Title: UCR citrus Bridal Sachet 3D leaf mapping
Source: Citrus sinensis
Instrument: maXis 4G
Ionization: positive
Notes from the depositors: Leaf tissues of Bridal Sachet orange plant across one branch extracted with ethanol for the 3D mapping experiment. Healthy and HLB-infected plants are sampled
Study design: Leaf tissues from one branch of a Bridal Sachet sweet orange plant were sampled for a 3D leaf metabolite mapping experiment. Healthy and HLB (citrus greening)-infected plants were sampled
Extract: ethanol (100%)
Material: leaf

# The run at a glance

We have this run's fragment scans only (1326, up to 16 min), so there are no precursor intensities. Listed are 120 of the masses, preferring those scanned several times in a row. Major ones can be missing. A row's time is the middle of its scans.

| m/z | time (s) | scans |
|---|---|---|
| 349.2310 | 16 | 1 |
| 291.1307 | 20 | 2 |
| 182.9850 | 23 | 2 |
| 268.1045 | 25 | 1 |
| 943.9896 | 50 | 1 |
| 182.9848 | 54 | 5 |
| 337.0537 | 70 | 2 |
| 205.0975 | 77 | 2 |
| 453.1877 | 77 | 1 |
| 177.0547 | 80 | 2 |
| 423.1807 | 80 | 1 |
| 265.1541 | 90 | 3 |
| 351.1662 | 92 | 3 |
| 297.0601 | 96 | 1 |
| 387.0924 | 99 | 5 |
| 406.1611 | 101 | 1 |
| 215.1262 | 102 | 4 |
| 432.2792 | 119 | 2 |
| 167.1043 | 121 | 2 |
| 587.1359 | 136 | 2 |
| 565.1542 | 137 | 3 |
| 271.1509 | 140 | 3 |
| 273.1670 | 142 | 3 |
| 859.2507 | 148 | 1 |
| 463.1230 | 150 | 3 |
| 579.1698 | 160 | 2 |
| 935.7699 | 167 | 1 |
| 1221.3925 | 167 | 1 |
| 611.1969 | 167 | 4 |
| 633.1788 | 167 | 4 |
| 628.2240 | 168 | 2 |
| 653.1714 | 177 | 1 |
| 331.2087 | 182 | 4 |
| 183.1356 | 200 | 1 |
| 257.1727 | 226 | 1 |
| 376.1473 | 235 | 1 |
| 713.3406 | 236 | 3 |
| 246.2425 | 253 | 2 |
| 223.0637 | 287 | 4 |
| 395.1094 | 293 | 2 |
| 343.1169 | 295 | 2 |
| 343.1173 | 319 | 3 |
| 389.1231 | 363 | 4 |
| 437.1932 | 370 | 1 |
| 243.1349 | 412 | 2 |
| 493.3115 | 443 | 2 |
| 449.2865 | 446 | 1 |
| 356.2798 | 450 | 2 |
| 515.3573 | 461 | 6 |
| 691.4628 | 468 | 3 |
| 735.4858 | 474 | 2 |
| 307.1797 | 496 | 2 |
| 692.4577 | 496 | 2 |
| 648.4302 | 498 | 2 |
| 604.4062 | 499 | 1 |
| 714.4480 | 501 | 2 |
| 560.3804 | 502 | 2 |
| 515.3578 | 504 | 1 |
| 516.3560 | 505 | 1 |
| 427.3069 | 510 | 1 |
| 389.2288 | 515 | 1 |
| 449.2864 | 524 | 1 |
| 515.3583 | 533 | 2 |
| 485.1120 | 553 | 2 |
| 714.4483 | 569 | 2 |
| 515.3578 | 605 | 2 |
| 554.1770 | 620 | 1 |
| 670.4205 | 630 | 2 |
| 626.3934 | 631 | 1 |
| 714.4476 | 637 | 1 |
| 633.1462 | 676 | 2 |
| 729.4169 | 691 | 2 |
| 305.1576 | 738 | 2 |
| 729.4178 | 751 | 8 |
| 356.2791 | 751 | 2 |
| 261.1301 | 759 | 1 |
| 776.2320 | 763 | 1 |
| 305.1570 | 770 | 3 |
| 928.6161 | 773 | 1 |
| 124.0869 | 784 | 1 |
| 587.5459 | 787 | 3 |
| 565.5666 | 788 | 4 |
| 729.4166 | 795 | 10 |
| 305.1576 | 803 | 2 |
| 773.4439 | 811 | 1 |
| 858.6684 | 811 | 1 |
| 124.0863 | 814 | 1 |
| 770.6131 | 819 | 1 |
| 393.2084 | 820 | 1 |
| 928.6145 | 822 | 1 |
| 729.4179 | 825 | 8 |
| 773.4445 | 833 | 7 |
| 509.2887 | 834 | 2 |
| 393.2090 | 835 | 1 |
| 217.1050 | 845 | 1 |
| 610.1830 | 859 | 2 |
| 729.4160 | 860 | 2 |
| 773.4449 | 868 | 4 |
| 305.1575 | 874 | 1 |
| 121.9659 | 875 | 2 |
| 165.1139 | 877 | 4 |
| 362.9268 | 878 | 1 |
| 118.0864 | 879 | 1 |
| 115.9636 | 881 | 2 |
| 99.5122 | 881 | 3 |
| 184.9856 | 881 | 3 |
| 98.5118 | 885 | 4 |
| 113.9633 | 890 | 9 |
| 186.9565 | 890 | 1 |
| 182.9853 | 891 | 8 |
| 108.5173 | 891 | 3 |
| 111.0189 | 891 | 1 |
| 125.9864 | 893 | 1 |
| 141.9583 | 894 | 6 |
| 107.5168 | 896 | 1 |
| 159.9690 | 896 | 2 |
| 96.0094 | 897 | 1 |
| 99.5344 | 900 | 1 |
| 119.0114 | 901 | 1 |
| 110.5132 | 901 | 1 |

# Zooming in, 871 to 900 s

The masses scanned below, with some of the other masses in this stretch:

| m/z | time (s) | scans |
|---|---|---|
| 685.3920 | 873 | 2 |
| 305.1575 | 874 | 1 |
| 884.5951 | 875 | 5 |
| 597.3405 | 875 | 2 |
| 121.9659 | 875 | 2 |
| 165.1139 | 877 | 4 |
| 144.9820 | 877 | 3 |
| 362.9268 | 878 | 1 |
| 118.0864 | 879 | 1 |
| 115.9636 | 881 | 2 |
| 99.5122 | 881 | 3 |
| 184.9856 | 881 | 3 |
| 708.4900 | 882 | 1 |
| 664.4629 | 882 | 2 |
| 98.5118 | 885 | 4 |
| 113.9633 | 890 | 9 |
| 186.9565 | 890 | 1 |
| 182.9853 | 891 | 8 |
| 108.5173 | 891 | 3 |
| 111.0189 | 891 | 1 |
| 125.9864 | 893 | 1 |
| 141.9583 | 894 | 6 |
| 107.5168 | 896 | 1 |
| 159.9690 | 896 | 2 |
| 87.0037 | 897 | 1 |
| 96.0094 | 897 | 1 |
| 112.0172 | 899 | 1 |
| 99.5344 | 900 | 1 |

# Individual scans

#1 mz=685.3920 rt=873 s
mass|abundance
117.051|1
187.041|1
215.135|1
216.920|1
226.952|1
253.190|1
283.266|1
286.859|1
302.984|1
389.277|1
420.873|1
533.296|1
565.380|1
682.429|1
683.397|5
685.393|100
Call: Composition C34H62KO11+; not identified further. This ion alone may not settle the call.

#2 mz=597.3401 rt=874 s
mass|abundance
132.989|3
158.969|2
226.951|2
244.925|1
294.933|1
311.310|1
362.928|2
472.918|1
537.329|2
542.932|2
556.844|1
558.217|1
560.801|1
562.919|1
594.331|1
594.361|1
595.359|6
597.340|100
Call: Composition C30H54KO9+; not identified further. This ion alone may not settle the call.

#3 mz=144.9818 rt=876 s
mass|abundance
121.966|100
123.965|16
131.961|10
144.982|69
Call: Reads as inorganic or metal-containing ion.

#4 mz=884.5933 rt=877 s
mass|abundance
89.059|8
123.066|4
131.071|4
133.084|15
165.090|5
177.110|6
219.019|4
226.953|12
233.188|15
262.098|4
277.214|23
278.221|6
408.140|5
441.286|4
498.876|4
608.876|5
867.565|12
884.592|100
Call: Mass differences fit NH3 to 867.565. Fragments with one fitting formula: 89.059 C4H9O2+. Commonly read as 89.059 (polyethylene glycol unit), though other structures fit. No formula scored well. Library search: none.

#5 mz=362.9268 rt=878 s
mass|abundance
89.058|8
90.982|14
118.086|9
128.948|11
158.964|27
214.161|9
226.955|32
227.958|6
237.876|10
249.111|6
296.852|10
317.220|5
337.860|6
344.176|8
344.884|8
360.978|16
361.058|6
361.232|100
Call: Reads as salt cluster ion. A better scan would help confirm this.

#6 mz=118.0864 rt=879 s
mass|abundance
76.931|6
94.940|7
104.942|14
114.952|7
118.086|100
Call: Ion formula probably C5H12NO2+.

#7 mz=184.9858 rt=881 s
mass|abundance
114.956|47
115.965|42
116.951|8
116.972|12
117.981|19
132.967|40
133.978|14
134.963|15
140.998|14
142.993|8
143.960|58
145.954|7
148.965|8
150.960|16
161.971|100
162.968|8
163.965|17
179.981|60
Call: Reads as inorganic or metal-containing ion.

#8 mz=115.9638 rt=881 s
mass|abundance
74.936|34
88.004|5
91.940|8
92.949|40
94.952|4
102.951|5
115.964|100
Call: Reads as inorganic or metal-containing ion. A better scan would help confirm this.

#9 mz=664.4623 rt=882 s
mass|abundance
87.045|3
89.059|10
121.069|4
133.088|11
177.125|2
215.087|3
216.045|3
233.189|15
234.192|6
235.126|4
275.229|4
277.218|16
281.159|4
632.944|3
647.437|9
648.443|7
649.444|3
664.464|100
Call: Mass differences fit NH3 to 647.437. Ion formula probably C34H66NO11+.

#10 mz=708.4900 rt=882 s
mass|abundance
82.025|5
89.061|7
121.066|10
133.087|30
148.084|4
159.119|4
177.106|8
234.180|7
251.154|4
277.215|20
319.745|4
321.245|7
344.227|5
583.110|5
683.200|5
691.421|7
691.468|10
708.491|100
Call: Composition C36H70NO12+; not identified further. A better scan would help confirm this.

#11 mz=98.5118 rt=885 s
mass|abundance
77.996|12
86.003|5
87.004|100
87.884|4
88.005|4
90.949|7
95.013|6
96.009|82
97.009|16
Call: No formula scored well. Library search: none.

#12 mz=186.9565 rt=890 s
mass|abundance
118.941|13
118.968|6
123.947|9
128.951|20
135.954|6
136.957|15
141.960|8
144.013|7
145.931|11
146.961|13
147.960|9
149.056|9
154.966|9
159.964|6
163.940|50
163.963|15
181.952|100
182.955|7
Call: Reads as inorganic or metal-containing ion.

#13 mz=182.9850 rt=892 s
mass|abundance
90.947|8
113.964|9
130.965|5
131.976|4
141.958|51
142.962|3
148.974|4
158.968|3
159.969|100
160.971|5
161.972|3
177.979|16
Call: Reads as inorganic or metal-containing ion.

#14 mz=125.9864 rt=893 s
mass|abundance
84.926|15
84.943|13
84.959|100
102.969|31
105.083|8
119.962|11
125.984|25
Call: Likely calcium adduct ion: CaC3H4NO2+. A better scan would help confirm this.

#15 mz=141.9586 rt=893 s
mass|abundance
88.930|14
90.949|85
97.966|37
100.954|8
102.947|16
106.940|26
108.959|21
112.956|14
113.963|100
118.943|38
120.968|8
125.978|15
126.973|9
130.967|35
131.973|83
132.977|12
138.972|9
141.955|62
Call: Reads as inorganic or metal-containing ion.

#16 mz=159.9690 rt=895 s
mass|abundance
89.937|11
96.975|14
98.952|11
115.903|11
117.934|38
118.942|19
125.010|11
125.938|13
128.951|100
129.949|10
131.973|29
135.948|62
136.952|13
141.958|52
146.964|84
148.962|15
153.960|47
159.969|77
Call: Reads as inorganic or metal-containing ion.

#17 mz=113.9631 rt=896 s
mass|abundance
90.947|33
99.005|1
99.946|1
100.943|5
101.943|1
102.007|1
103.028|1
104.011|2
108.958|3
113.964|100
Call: Reads as inorganic or metal-containing ion.

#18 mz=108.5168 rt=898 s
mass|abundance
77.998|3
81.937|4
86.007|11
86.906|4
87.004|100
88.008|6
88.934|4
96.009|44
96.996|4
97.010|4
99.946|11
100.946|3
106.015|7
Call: Reads as inorganic or metal-containing ion. A better scan would help confirm this.

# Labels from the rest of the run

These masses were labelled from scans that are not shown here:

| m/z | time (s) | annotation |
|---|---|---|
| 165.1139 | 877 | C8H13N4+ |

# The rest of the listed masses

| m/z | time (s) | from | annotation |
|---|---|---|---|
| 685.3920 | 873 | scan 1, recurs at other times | probably C34H62KO11+ (perhaps background, or a peak's tail) |
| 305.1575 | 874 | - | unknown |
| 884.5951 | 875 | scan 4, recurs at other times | unknown (perhaps background, or a peak's tail) |
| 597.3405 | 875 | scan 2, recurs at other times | probably C30H54KO9+ (perhaps background, or a peak's tail) |
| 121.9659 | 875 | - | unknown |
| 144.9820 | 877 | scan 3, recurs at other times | probably an inorganic or metal-containing ion (perhaps background, or a peak's tail) |
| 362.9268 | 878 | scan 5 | probably a salt cluster ion |
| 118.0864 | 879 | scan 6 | tentatively C5H12NO2+ |
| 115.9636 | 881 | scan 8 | probably an inorganic or metal-containing ion |
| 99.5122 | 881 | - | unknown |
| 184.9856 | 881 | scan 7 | probably an inorganic or metal-containing ion |
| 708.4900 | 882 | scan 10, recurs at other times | probably C36H70NO12+ (perhaps background, or a peak's tail) |
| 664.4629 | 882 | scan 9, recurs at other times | tentatively C34H66NO11+ (perhaps background, or a peak's tail) |
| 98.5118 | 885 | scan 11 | unknown |
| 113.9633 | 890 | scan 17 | probably an inorganic or metal-containing ion |
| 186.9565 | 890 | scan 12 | probably an inorganic or metal-containing ion |
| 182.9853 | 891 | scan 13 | probably an inorganic or metal-containing ion |
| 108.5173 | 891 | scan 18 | probably an inorganic or metal-containing ion |
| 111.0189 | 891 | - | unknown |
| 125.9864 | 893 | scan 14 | probably a calcium adduct ion |
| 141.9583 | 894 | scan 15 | probably an inorganic or metal-containing ion |
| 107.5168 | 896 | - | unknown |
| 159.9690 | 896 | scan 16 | probably an inorganic or metal-containing ion |
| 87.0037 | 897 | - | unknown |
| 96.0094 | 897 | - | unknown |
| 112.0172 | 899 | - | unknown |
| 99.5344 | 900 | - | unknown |